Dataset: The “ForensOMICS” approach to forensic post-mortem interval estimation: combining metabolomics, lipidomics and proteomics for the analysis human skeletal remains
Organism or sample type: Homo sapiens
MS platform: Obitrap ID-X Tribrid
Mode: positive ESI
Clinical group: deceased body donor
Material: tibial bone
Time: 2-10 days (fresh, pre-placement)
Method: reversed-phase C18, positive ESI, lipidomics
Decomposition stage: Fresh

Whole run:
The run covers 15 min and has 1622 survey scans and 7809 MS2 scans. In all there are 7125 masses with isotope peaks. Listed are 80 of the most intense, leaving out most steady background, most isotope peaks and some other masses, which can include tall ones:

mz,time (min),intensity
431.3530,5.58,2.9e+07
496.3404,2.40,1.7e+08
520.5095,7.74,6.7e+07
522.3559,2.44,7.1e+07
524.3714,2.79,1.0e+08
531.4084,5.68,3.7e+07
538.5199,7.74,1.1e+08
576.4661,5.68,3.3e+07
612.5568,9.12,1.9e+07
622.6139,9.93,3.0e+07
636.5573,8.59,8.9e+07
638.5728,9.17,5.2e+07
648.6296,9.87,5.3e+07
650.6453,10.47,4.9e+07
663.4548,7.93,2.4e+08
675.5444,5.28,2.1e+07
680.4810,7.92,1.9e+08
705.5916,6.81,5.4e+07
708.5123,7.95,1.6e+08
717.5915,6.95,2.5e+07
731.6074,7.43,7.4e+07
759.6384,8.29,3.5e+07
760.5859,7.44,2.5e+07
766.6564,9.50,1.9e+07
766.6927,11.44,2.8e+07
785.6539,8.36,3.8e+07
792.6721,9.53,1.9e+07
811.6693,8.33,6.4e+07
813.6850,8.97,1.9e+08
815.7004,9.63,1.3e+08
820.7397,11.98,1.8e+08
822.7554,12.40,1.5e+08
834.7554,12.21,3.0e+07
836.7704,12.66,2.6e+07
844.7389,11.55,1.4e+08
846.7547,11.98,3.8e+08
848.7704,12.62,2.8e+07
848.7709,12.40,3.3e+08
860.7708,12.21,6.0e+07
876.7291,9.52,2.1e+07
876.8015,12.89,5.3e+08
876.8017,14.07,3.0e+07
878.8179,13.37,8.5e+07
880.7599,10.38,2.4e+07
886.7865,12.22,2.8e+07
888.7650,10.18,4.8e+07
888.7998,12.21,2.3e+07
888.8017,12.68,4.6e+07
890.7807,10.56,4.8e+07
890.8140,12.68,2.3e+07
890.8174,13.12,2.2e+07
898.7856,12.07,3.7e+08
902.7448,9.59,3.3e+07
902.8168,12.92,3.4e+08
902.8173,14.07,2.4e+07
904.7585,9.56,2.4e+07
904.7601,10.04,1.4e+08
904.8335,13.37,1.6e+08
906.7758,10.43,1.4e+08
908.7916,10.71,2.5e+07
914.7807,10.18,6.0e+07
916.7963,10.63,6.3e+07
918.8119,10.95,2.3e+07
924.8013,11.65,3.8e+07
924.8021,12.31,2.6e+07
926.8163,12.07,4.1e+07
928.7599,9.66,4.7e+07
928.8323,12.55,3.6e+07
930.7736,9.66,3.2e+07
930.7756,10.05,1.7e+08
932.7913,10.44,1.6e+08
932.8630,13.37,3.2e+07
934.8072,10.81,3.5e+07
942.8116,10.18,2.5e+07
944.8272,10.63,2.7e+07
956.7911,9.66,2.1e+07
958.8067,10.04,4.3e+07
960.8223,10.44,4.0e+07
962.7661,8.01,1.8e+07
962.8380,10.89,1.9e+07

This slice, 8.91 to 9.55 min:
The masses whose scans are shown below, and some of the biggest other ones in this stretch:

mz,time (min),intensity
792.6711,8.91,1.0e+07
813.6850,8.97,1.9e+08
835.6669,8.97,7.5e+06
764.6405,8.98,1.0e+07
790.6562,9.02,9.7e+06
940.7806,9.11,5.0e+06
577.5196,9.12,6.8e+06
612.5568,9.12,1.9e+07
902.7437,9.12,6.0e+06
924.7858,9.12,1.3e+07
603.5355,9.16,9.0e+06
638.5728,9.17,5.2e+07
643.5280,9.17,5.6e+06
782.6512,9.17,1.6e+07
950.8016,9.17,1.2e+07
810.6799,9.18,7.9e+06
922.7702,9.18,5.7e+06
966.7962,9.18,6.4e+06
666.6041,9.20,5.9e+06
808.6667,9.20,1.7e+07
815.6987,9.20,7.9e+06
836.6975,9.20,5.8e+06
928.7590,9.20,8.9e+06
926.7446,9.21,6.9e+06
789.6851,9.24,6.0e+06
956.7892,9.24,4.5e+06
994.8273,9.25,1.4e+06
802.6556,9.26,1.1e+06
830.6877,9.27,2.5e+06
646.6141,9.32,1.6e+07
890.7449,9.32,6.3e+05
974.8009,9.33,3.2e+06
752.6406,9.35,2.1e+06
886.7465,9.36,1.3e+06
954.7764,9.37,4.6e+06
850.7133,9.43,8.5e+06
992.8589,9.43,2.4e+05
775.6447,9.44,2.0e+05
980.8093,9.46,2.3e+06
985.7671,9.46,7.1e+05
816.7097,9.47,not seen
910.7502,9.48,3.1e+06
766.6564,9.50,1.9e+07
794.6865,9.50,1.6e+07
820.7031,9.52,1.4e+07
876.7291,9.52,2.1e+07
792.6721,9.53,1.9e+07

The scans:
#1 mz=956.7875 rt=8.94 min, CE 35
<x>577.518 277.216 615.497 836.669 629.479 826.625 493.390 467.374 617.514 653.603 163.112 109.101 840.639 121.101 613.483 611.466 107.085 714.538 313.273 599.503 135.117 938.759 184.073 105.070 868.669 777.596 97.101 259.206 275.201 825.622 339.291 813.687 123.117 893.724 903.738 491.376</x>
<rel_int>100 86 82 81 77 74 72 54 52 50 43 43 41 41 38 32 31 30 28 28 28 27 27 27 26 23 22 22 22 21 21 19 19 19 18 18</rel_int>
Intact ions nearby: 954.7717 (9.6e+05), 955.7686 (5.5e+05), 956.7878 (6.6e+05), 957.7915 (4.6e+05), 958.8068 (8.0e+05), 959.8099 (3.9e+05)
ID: Small ions: 163.112 C11H15O+, 135.117 C10H15+, 123.117 C9H15+, 121.101 C9H13+, 109.101 C8H13+, 107.085 C8H11+, 105.070 C8H9+, 97.101 C7H13+.

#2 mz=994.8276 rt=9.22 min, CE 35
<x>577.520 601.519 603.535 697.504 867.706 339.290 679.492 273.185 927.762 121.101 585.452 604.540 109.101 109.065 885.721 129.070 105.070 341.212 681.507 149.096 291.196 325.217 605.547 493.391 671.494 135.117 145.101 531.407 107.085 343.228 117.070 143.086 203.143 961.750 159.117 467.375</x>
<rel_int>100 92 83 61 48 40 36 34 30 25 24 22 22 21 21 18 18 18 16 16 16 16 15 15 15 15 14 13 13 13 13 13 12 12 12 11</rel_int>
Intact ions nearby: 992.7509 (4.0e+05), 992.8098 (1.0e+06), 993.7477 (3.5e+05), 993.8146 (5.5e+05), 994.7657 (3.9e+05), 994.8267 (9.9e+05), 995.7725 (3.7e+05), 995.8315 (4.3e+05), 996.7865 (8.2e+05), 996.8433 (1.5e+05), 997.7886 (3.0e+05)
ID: Small ions: 159.117 C12H15+, 149.096 C10H13O+, 145.101 C11H13+, 143.086 C11H11+, 135.117 C10H15+, 129.070 C10H9+, 121.101 C9H13+, 117.070 C9H9+, 109.101 C8H13+, 109.065 C7H9O+, 107.085 C8H11+, 105.070 C8H9+.

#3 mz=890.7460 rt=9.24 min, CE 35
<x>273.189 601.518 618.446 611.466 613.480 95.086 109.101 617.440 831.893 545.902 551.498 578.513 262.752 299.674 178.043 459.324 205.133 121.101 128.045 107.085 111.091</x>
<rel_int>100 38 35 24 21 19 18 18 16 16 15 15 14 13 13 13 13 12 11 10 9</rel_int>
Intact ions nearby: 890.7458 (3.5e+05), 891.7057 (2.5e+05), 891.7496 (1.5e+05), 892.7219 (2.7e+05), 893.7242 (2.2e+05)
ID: Small ions: 121.101 C9H13+, 111.091 C6H11N2+, 109.101 C8H13+, 107.085 C8H11+, 95.086 C7H11+.

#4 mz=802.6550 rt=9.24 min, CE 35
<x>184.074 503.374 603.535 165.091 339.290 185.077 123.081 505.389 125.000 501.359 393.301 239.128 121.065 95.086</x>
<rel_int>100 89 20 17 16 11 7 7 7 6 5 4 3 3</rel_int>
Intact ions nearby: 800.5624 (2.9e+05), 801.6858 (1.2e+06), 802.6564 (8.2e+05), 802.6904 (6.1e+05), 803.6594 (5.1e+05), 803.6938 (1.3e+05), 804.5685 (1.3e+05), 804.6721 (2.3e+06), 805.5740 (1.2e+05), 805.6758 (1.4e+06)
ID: Small ions: 165.091 C10H13O2+, 123.081 C8H11O+.

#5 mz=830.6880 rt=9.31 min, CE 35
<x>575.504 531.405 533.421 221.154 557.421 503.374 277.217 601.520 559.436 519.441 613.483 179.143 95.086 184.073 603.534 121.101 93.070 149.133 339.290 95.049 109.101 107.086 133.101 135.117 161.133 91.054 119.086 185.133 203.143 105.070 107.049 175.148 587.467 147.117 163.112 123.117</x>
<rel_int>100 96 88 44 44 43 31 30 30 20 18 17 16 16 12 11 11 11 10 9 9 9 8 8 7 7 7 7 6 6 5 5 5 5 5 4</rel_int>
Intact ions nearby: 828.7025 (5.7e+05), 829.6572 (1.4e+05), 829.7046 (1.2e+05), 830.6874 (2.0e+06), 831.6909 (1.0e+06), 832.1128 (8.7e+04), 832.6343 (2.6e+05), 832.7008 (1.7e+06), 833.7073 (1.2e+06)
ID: Ion C51H92NO7+, likely [M+NH4]+ of C51H88O7; structure open. (p = 0.80). Likely class: Glycerolipids.
Annotated peaks: m/z 613.483 C39H65O5+; m/z 603.534 C39H71O4+; m/z 601.520 C39H69O4+; m/z 587.467 C37H63O5+; m/z 575.504 C37H67O4+; m/z 559.436 C35H59O5+; m/z 557.421 C35H57O5+; m/z 533.421 C33H57O5+; m/z 531.405 C33H55O5+; m/z 519.441 C33H59O4+; m/z 503.374 C31H51O5+; m/z 339.290 C21H39O3+; m/z 277.217 C18H29O2+; m/z 221.154 C14H21O2+; m/z 203.143 C14H19O+; m/z 185.133 C14H17+; m/z 179.143 C12H19O+; m/z 175.148 C13H19+; m/z 163.112 C11H15O+; m/z 161.133 C12H17+; m/z 149.133 C11H17+; m/z 147.117 C11H15+; m/z 135.117 C10H15+; m/z 133.101 C10H13+; m/z 123.117 C9H15+; m/z 121.101 C9H13+; m/z 119.086 C9H11+; m/z 109.101 C8H13+; m/z 107.086 C8H11+; m/z 107.049 C7H7O+; m/z 105.070 C8H9+; m/z 95.086 C7H11+; m/z 95.049 C6H7O+; m/z 93.070 C7H9+; m/z 91.054 C7H7+

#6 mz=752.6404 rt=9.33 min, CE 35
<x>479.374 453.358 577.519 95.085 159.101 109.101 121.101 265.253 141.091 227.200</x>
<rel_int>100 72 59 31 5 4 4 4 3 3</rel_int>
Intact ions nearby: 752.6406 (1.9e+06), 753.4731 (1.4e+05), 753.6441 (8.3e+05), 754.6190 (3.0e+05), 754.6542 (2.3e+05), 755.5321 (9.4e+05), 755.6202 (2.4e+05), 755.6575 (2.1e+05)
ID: Ion formula probably C45H86NO7+.
Annotated peaks: m/z 577.519 C37H69O4+; m/z 479.374 C29H51O5+; m/z 453.358 C27H49O5+; m/z 159.101 C8H15O3+; m/z 121.101 C9H13+; m/z 109.101 C8H13+; m/z 95.085 C7H11+

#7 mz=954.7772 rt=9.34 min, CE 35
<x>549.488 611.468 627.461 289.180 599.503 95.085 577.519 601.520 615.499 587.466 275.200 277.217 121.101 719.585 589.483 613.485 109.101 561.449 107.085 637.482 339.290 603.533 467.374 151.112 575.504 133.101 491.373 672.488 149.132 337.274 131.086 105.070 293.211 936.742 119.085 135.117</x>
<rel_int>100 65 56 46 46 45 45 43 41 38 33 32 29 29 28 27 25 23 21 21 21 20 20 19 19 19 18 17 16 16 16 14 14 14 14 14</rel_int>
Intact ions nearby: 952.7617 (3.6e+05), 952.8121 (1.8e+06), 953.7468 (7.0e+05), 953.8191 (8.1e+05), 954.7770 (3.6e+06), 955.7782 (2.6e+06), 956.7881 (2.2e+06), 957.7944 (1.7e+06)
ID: Small ions: 151.112 C10H15O+, 149.132 C11H17+, 135.117 C10H15+, 133.101 C10H13+, 131.086 C10H11+, 121.101 C9H13+, 119.085 C9H11+, 109.101 C8H13+, 107.085 C8H11+, 105.070 C8H9+, 95.085 C7H11+.

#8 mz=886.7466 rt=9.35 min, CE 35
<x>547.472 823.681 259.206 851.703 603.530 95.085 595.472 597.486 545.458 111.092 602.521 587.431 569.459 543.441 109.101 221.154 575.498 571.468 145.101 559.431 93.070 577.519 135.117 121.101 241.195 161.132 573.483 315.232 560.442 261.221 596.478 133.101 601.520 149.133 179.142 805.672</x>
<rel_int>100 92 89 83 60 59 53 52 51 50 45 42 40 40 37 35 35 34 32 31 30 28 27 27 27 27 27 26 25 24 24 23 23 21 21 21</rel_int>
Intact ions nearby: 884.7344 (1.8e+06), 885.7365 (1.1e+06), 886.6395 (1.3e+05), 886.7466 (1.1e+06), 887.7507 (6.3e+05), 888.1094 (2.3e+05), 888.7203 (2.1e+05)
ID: Small ions: 161.132 C12H17+, 149.133 C11H17+, 145.101 C11H13+, 135.117 C10H15+, 133.101 C10H13+, 121.101 C9H13+, 111.092 C6H11N2+, 109.101 C8H13+, 95.085 C7H11+, 93.070 C7H9+.

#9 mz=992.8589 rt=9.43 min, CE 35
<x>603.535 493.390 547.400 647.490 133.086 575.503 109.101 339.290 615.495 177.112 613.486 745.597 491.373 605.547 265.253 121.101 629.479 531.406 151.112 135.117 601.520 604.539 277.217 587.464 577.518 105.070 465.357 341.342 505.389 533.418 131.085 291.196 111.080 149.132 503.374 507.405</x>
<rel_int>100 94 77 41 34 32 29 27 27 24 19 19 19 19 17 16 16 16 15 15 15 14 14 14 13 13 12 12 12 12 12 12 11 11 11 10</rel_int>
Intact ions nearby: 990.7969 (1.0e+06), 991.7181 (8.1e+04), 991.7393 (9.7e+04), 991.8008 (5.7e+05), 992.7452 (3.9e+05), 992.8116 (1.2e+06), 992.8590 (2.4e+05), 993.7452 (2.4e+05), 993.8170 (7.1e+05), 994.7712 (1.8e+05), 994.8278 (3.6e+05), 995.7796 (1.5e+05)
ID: Small ions: 151.112 C10H15O+, 149.132 C11H17+, 135.117 C10H15+, 133.086 C6H13O3+, 131.085 C10H11+, 121.101 C9H13+, 111.080 C7H11O+, 109.101 C8H13+, 105.070 C8H9+. The spectrum may be mixed.

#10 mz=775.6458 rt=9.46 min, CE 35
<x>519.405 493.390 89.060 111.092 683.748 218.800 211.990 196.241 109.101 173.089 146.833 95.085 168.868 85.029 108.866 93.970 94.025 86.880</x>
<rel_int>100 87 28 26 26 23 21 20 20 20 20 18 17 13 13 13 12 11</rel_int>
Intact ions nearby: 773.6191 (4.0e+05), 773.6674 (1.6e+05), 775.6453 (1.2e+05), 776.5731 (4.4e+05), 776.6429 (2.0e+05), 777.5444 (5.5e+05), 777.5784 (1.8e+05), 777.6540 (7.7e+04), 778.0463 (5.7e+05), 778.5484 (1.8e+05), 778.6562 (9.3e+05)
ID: Small ions: 111.092 C6H11N2+, 109.101 C8H13+, 95.085 C7H11+, 89.060 C4H9O2+, 85.029 C4H5O2+.

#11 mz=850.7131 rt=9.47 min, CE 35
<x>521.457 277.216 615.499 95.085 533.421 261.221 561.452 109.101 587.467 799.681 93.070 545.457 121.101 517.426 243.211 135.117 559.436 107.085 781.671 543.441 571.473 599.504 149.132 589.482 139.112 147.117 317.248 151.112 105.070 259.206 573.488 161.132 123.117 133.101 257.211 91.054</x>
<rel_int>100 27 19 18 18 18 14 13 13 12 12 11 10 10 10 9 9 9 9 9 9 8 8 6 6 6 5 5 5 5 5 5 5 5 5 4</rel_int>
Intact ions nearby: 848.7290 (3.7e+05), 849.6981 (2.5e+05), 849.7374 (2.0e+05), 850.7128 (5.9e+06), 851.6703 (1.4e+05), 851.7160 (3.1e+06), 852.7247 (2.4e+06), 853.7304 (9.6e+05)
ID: Ion formula probably C51H96NO8+.
Annotated peaks: m/z 589.482 C37H65O5+; m/z 573.488 C37H65O4+; m/z 561.452 C35H61O5+; m/z 545.457 C35H61O4+; m/z 533.421 C33H57O5+; m/z 521.457 C33H61O4+; m/z 517.426 C33H57O4+; m/z 317.248 C21H33O2+; m/z 277.216 C18H29O2+; m/z 261.221 C18H29O+; m/z 259.206 C18H27O+; m/z 257.211 C15H29O3+; m/z 243.211 C18H27+; m/z 161.132 C12H17+; m/z 151.112 C10H15O+; m/z 149.132 C11H17+; m/z 147.117 C11H15+; m/z 139.112 C9H15O+; m/z 135.117 C10H15+; m/z 133.101 C10H13+; m/z 123.117 C9H15+; m/z 121.101 C9H13+; m/z 109.101 C8H13+; m/z 107.085 C8H11+; m/z 105.070 C8H9+; m/z 95.085 C7H11+; m/z 93.070 C7H9+; m/z 91.054 C7H7+

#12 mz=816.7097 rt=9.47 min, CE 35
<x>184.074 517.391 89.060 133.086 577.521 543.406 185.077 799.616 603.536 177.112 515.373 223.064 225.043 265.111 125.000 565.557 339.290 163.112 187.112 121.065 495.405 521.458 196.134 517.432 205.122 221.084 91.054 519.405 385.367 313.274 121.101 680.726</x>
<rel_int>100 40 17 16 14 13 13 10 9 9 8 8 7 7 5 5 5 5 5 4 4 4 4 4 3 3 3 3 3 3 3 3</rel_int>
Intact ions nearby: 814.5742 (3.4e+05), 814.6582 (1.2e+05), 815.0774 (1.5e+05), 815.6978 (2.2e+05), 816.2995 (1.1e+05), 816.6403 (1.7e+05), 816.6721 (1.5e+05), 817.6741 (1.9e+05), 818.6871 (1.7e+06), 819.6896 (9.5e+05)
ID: Small ions: 133.086 C6H13O3+, 89.060 C4H9O2+.

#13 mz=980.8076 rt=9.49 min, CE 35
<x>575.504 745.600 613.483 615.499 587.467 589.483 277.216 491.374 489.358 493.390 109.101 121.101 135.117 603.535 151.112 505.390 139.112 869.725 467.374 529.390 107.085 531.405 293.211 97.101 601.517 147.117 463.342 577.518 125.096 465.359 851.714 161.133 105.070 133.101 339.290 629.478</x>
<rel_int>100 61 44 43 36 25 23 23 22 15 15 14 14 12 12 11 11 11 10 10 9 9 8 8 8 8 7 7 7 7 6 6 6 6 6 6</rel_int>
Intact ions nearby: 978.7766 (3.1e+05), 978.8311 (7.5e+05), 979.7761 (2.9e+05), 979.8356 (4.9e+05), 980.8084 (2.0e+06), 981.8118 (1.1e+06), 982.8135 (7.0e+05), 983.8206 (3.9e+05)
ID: Small ions: 161.133 C12H17+, 151.112 C10H15O+, 147.117 C11H15+, 139.112 C9H15O+, 135.117 C10H15+, 133.101 C10H13+, 125.096 C8H13O+, 121.101 C9H13+, 109.101 C8H13+, 107.085 C8H11+, 105.070 C8H9+, 97.101 C7H13+.

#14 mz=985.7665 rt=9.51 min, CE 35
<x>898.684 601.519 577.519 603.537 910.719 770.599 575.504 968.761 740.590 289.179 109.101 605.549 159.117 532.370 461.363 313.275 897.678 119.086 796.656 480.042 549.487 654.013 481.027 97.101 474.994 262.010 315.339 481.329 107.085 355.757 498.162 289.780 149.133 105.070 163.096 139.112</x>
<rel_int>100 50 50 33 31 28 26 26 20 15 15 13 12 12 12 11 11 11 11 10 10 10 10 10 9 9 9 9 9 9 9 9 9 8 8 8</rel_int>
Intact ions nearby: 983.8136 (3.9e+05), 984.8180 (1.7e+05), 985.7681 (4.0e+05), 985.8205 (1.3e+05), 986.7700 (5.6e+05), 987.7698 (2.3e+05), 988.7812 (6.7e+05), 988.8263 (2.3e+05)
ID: Small ions: 159.117 C12H15+, 149.133 C11H17+, 139.112 C9H15O+, 119.086 C9H11+, 109.101 C8H13+, 107.085 C8H11+, 105.070 C8H9+, 97.101 C7H13+.

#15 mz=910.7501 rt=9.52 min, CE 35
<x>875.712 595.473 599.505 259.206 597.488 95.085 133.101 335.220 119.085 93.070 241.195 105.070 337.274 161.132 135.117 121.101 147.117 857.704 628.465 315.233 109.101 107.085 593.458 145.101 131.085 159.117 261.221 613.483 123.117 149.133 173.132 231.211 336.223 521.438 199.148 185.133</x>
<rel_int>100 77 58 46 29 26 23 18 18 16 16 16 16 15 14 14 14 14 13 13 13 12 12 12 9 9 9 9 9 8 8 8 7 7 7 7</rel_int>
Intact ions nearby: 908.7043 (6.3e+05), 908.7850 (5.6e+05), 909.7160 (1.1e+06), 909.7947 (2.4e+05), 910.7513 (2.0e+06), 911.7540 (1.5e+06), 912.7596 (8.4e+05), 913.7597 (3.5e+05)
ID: Ion C57H100NO7+, likely [M+NH4]+ of C57H96O7; structure open. (p = 0.97). Likely class: Glycerolipids.
Annotated peaks: m/z 875.712 C57H95O6+ (loss of H2O + NH3); m/z 857.704 C57H93O5+ (loss of 2 H2O + NH3); m/z 613.483 C39H65O5+; m/z 599.505 C39H67O4+; m/z 597.488 C39H65O4+; m/z 595.473 C39H63O4+; m/z 593.458 C39H61O4+; m/z 337.274 C21H37O3+; m/z 315.233 C21H31O2+; m/z 261.221 C18H29O+; m/z 259.206 C18H27O+; m/z 241.195 C18H25+; m/z 231.211 C17H27+; m/z 199.148 C15H19+; m/z 185.133 C14H17+; m/z 173.132 C13H17+; m/z 161.132 C12H17+; m/z 159.117 C12H15+; m/z 149.133 C11H17+; m/z 147.117 C11H15+; m/z 145.101 C11H13+; m/z 135.117 C10H15+; m/z 133.101 C10H13+; m/z 131.085 C10H11+; m/z 123.117 C9H15+; m/z 121.101 C9H13+; m/z 119.085 C9H11+; m/z 109.101 C8H13+; m/z 107.085 C8H11+; m/z 105.070 C8H9+; m/z 95.085 C7H11+; m/z 93.070 C7H9+

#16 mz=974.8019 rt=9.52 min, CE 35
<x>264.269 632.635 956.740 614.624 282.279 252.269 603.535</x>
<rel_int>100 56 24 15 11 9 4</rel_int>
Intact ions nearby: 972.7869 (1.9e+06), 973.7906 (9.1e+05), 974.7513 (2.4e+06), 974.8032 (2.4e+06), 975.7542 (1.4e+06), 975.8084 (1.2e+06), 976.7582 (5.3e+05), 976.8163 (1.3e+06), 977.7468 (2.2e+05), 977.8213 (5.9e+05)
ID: Ion formula probably C59H108NO9+. This ion alone may not settle the call. (p = 0.55).
Annotated peaks: m/z 632.635 C42H82NO2+; m/z 614.624 C42H80NO+; m/z 603.535 C39H71O4+; m/z 282.279 C18H36NO+; m/z 264.269 C18H34N+; m/z 252.269 C17H34N+

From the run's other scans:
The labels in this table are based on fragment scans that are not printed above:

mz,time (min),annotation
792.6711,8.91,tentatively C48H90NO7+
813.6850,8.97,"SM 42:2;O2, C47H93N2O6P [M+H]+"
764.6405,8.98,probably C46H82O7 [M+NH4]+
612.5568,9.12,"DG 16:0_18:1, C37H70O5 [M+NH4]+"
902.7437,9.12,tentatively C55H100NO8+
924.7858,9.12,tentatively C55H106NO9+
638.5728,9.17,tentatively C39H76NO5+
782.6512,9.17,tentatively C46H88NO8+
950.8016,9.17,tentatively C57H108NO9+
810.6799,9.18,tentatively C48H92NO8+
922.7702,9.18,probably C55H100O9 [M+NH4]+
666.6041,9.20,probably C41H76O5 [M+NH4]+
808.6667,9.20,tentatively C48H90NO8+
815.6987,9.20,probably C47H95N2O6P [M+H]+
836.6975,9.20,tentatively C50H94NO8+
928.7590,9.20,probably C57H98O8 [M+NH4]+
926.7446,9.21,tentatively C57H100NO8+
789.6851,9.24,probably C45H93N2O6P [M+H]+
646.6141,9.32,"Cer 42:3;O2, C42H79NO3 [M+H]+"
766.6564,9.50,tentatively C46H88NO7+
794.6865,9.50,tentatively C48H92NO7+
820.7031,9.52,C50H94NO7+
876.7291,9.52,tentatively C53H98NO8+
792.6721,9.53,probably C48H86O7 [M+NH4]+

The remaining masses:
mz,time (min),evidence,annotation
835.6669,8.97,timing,probably [M+Na]+ of the molecule that gives 813.6850 (SM 42:2;O2)
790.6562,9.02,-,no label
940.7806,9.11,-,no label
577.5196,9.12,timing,probably [M+H-H2O]+ of the molecule that gives 612.5568 (DG 16:0_18:1)
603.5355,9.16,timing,probably [M+H-H2O]+ of the molecule that gives 638.5728 (tentatively C39H72O5)
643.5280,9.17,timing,probably [M+Na]+ of the molecule that gives 638.5728 (tentatively C39H72O5)
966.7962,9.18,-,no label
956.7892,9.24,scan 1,no label
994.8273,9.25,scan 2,no label
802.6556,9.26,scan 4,no label
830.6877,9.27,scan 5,probably C51H88O7 [M+NH4]+
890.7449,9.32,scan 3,no label
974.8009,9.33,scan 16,tentatively C59H108NO9+
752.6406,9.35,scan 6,tentatively C45H86NO7+
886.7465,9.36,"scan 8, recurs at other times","no label (perhaps background, or a peak's tail)"
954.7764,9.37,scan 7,no label
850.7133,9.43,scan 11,tentatively C51H96NO8+
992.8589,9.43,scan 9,no label
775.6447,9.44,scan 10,no label
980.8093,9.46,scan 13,no label
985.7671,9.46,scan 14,no label
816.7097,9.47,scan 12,no label
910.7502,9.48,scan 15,probably C57H96O7 [M+NH4]+

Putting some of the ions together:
- At 8.97 min, 2 masses probably come from one molecule, SM 42:2;O2 (C47H93N2O6P): 813.6850 [M+H]+ and 835.6669 [M+Na]+.
- At 9.12 min, 2 masses probably come from one molecule, DG 16:0_18:1 (C37H70O5): 612.5568 [M+NH4]+ and 577.5196 [M+H-H2O]+.
- At 9.17 min, 3 masses probably come from one molecule, C39H72O5: 638.5728 [M+NH4]+, 643.5280 [M+Na]+ and 603.5355 [M+H-H2O]+.